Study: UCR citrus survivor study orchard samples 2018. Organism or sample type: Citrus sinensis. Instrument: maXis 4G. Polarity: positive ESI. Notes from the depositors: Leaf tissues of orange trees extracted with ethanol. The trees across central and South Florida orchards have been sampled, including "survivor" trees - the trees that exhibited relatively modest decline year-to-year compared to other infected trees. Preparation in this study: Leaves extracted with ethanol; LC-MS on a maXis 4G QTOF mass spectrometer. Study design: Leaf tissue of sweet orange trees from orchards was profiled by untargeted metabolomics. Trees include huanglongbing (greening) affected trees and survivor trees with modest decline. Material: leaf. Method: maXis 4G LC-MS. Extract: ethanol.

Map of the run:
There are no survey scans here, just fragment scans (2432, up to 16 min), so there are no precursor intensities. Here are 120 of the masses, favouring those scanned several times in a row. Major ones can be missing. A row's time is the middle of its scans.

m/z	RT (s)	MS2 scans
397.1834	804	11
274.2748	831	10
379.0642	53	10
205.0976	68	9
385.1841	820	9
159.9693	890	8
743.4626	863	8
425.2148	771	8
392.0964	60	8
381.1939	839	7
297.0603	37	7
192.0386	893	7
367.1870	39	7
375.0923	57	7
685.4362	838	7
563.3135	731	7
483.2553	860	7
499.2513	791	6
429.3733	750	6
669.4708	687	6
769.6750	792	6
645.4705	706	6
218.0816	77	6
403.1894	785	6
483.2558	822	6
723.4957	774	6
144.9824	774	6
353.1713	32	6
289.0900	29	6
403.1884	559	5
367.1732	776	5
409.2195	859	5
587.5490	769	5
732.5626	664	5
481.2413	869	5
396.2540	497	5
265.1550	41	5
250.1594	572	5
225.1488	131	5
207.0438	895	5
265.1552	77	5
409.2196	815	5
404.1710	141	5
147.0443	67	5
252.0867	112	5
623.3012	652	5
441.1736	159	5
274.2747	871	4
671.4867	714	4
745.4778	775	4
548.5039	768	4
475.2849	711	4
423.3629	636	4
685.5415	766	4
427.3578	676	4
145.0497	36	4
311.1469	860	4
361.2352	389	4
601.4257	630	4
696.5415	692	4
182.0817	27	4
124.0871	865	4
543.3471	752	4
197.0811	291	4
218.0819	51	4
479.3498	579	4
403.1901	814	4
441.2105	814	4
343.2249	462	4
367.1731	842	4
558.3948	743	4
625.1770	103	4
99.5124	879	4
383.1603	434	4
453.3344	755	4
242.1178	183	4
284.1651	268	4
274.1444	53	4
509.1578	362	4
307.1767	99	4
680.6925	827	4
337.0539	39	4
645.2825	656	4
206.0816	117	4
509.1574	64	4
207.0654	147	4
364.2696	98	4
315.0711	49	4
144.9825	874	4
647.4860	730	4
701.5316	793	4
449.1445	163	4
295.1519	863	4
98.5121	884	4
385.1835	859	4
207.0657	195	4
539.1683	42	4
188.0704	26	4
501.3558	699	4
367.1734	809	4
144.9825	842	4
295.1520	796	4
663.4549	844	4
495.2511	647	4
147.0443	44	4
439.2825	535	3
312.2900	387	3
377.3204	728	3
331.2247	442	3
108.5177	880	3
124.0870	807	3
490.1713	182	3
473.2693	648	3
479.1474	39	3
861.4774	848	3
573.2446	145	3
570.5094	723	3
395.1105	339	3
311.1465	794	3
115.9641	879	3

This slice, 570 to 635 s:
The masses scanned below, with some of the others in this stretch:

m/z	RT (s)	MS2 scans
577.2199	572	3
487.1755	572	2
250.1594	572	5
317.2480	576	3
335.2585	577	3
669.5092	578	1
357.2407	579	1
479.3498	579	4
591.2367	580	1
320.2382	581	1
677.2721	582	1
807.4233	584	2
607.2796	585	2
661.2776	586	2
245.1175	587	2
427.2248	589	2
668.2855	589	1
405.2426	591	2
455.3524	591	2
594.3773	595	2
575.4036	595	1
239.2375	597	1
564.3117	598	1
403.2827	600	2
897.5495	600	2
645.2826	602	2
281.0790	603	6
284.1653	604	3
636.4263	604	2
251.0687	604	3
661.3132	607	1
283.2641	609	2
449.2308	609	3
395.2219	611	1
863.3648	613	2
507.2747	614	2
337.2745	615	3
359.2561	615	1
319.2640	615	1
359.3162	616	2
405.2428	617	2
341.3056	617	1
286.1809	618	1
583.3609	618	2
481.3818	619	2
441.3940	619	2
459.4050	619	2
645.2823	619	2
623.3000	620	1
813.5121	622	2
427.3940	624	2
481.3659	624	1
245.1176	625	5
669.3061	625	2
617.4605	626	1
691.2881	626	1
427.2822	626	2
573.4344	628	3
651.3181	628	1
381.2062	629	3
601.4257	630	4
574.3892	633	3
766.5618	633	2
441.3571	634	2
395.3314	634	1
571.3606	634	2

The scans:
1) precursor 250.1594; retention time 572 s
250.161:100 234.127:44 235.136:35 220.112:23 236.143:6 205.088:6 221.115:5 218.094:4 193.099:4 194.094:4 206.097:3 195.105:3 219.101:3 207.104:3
C18H20N+; most likely C18H19N as [M+H]+. No structure assigned. Confidence 0.78.
Peak formulas, by exact mass:
- 250.161 precursor
- 236.143 C17H18N+
- 235.136 C17H17N+•
- 234.127 C17H16N+
- 220.112 C16H14N+
- 206.097 C15H12N+

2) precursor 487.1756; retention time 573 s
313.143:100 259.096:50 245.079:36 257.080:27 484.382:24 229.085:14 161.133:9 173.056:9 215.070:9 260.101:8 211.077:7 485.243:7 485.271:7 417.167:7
C29H27O7+; most likely C29H26O7 as [M+H]+. No structure assigned. A better scan would help confirm this. Confidence 0.77.
Peak formulas, by exact mass:
- 313.143 C19H21O4+
- 259.096 C15H15O4+
- 215.070 C13H11O3+
- 161.133 C12H17+

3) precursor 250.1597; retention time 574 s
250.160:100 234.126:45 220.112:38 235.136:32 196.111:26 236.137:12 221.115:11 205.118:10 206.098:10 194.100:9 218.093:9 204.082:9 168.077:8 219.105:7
Composition C18H20N+; not identified further. A better scan would help confirm this.

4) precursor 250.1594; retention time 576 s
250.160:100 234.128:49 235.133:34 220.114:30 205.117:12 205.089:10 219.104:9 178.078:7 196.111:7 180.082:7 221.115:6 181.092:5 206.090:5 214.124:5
Composition C18H20N+; not identified further. A better scan would help confirm this.

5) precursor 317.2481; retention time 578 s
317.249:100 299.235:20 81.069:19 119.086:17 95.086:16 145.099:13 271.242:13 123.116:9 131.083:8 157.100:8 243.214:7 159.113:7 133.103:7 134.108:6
Composition C21H33O2+; not identified further.

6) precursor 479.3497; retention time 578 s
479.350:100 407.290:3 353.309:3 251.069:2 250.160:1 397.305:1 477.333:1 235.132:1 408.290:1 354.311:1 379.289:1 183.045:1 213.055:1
Best ion formula, uncertain: C30H48NaO3+. A better scan would help confirm this.

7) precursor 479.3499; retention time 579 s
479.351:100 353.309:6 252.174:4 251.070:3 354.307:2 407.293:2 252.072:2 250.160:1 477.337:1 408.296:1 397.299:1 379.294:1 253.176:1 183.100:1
Best ion formula, uncertain: C30H48NaO3+. A better scan would help confirm this.

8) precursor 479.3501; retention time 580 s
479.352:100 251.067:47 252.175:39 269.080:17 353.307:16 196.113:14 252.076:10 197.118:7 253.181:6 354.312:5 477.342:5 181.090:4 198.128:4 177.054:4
Best ion formula, uncertain: C30H48NaO3+.

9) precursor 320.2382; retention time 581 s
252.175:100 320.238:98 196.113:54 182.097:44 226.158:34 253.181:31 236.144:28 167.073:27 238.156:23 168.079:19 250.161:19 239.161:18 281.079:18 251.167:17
Neutral losses: C5H8 to 252.175.

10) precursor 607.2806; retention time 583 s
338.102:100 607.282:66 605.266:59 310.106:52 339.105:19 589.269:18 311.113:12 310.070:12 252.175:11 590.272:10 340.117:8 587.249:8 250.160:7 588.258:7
Best ion formula, uncertain: C37H39N2O6+.

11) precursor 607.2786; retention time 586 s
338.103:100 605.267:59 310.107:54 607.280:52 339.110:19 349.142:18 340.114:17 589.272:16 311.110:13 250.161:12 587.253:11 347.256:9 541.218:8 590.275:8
Best ion formula, uncertain: C37H39N2O6+. Confidence 0.74.
Peak formulas, by exact mass:
- 607.280 precursor
- 339.110 C19H17NO5+•
- 338.103 C19H16NO5+
- 310.107 C18H16NO4+

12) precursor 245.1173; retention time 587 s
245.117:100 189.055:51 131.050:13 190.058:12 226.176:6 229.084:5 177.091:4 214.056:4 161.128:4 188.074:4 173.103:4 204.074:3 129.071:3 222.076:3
[M+H]+ of C15H16O3; a weak lead is Osthole, COc1ccc2ccc(=O)oc2c1CC=C(C)C or something close to it. Confidence 0.56.
Chance of each structure for C15H16O3 [M+H]+:
- 0.35 Osthole, COc1ccc2ccc(=O)oc2c1CC=C(C)C
- 0.65 not listed
Peak formulas, by exact mass:
- 245.117 precursor
- 189.055 C11H9O3+
- 177.091 C11H13O2+
- 131.050 C9H7O+

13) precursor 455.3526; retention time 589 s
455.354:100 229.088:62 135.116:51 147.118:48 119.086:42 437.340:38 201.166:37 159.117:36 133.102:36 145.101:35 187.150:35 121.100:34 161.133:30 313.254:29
Composition C30H47O3+; not identified further. Confidence 1.00.
Peak formulas, by exact mass:
- 455.354 precursor
- 161.133 C12H17+
- 159.117 C12H15+
- 147.118 C11H15+
- 145.101 C11H13+
- 133.102 C10H13+
- 121.100 C9H13+
- 119.086 C9H11+

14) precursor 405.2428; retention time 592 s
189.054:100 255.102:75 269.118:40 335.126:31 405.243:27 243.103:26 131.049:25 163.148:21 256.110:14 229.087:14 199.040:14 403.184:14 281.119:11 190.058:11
By mass alone: 163.148 C12H19+.

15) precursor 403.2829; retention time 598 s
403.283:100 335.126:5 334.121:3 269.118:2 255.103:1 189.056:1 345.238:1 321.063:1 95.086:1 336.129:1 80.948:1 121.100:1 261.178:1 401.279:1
Best ion formula, uncertain: C23H40NaO4+. This ion alone may not settle the call.

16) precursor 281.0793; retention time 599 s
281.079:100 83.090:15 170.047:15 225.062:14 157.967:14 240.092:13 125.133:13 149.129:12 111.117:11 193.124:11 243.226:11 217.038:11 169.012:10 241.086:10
Best ion formula, uncertain: C15H14NaO4+. A better scan would help confirm this.

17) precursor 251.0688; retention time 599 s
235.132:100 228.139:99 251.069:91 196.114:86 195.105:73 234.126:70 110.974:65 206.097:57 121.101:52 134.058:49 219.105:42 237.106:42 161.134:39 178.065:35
Best ion formula, uncertain: C14H12NaO3+. This ion alone may not settle the call. Much of the strong signal is not assigned to this ion.

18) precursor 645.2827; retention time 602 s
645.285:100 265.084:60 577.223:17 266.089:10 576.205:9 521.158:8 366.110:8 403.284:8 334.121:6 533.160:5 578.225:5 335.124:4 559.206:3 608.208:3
Best ion formula, uncertain: C39H42NaO7+. Confidence 0.69.
Peak formulas, by exact mass:
- 645.285 precursor
- 366.110 C21H18O6+•
- 265.084 C15H14NaO3+

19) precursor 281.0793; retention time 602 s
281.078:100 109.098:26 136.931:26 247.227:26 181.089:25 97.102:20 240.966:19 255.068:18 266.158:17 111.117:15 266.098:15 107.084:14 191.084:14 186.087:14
Best ion formula, uncertain: C15H14NaO4+. A better scan would help confirm this. Much of the strong signal is not assigned to this ion.

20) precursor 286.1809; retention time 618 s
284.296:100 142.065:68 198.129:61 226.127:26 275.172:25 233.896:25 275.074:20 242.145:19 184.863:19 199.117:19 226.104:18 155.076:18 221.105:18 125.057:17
Composition C18H24NO2+; not identified further. A better scan would help confirm this. Much of the strong signal is not assigned to this ion.

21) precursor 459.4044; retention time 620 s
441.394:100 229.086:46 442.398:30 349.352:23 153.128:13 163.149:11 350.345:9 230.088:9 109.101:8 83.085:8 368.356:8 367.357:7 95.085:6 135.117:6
A weak lead: MG 24:0;O, C27H54O5, [M+H]+. Confidence 0.52.
Peak formulas, by exact mass:
- 441.394 C27H53O4+
- 367.357 C24H47O2+
- 163.149 C12H19+
- 153.128 C10H17O+
- 135.117 C10H15+
- 109.101 C8H13+
- 95.085 C7H11+
- 83.085 C6H11+

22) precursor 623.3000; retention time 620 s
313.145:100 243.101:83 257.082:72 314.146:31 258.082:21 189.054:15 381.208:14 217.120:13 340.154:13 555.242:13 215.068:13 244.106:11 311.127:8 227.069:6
Best ion formula, uncertain: C39H43O7+.

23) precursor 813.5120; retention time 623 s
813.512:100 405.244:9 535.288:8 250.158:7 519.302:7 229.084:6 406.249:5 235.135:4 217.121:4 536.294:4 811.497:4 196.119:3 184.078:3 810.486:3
Best ion formula, uncertain: C45H74NaO11+. A better scan would help confirm this.

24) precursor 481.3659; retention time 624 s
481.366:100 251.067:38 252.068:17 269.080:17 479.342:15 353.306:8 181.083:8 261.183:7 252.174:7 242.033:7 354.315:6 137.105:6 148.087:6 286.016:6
Best ion formula, uncertain: C30H50NaO3+. This ion alone may not settle the call.

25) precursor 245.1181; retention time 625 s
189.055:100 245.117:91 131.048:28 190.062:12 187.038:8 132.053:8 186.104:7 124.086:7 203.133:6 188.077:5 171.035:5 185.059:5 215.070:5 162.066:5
[M+H]+ of C15H16O3; best candidate, uncertain: Osthole, COc1ccc2ccc(=O)oc2c1CC=C(C)C. Confidence 0.58.
Chance of each structure for C15H16O3 [M+H]+:
- 0.58 Osthole, COc1ccc2ccc(=O)oc2c1CC=C(C)C
- 0.03 7-methoxy-8-pent-2-enylchromen-2-one, CCC=CCc1c(OC)ccc2ccc(=O)oc12
- 0.39 not listed
Peak formulas, by exact mass:
- 245.117 precursor
- 215.070 C13H11O3+
- 190.062 C11H10O3+•
- 189.055 C11H9O3+
- 187.038 C11H7O3+
- 185.059 C12H9O2+

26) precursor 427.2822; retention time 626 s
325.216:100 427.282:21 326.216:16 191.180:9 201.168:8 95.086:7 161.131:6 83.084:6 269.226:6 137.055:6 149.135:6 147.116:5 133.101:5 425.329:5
Best ion formula, uncertain: C25H40NaO4+. Confidence 0.59.
Peak formulas, by exact mass:
- 427.282 precursor
- 325.216 C22H29O2+
- 269.226 C20H29+
- 191.180 C14H23+
- 147.116 C11H15+
- 133.101 C10H13+
- 95.086 C7H11+

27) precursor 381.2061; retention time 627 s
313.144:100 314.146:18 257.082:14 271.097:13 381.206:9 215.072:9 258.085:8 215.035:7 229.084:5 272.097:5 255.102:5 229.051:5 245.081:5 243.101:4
C24H29O4+; most likely C24H28O4 as [M+H]+. No structure assigned. A better scan would help confirm this. Confidence 0.73.
Peak formulas, by exact mass:
- 381.206 precursor
- 313.144 C19H21O4+
- 271.097 C16H15O4+
- 257.082 C15H13O4+
- 255.102 C16H15O3+
- 245.081 C14H13O4+
- 243.101 C15H15O3+

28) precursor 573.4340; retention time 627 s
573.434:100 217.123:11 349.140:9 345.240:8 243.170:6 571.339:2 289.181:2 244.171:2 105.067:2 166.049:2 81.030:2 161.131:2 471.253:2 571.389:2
Best ion formula, uncertain: C30H62NaO8+. This ion alone may not settle the call.

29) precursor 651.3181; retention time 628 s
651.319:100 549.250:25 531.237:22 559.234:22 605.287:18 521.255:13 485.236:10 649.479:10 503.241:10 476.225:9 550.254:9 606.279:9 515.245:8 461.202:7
Best ion formula, uncertain: C38H43N4O6+. A better scan would help confirm this. Confidence 0.73.
Peak formulas, by exact mass:
- 651.319 precursor
- 549.250 C33H33N4O4+
- 531.237 C30H33N3O6+•
- 521.255 C32H33N4O3+
- 515.245 C33H31N4O2+
- 503.241 C29H33N3O5+•
- 485.236 C34H31NO2+•
- 476.225 C35H28N2+•

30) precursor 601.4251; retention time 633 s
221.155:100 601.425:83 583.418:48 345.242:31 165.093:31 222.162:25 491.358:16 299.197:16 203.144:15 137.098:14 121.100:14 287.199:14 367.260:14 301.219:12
Best ion formula, uncertain: C40H57O4+. A better scan would help confirm this.

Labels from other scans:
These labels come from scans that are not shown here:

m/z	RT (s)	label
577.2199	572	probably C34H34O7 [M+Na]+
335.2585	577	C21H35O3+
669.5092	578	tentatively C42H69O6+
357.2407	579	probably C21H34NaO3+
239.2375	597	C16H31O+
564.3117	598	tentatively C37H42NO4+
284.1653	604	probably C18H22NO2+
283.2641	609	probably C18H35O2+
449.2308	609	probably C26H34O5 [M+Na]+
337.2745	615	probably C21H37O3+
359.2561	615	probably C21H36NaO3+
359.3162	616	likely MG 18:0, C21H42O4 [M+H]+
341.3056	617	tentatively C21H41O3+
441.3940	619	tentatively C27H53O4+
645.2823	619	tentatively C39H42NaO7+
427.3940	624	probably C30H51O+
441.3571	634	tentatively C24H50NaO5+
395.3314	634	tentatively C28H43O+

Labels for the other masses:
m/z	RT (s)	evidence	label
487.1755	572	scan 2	probably C29H26O7 [M+H]+
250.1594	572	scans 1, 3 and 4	probably C18H19N [M+H]+
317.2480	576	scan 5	probably C21H33O2+
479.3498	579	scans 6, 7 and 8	tentatively C30H48NaO3+
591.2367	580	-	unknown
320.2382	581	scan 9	unknown
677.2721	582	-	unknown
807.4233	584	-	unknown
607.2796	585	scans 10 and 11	tentatively C37H39N2O6+
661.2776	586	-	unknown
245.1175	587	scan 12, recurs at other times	tentatively Osthole or an isomer, C15H16O3 [M+H]+ (perhaps background, or a peak's tail)
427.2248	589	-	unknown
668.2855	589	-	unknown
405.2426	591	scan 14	unknown
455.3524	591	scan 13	C30H47O3+
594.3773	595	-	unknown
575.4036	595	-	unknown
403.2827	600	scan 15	tentatively C23H40NaO4+
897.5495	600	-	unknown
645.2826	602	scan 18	tentatively C39H42NaO7+
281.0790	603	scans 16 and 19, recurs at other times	tentatively C15H14NaO4+ (perhaps background, or a peak's tail)
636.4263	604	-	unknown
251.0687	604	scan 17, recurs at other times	tentatively C14H12NaO3+ (the spectrum may be mixed) (perhaps background, or a peak's tail)
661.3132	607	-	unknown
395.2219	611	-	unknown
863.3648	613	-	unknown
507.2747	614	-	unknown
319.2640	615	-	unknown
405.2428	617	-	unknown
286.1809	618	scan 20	probably C18H24NO2+ (the spectrum may be mixed)
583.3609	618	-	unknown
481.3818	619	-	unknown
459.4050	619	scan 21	tentatively MG 24:0;O, C27H54O5 [M+H]+
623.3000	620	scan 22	tentatively C39H43O7+
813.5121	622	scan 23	tentatively C45H74NaO11+
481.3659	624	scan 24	tentatively C30H50NaO3+
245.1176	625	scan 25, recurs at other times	tentatively Osthole, C15H16O3 [M+H]+ (perhaps background, or a peak's tail)
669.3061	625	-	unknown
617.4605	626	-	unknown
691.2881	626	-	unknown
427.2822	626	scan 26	tentatively C25H40NaO4+
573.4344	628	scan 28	tentatively C30H62NaO8+
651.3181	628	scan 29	tentatively C38H43N4O6+
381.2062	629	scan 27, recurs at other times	probably C24H28O4 [M+H]+ (perhaps background, or a peak's tail)
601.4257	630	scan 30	tentatively C40H57O4+
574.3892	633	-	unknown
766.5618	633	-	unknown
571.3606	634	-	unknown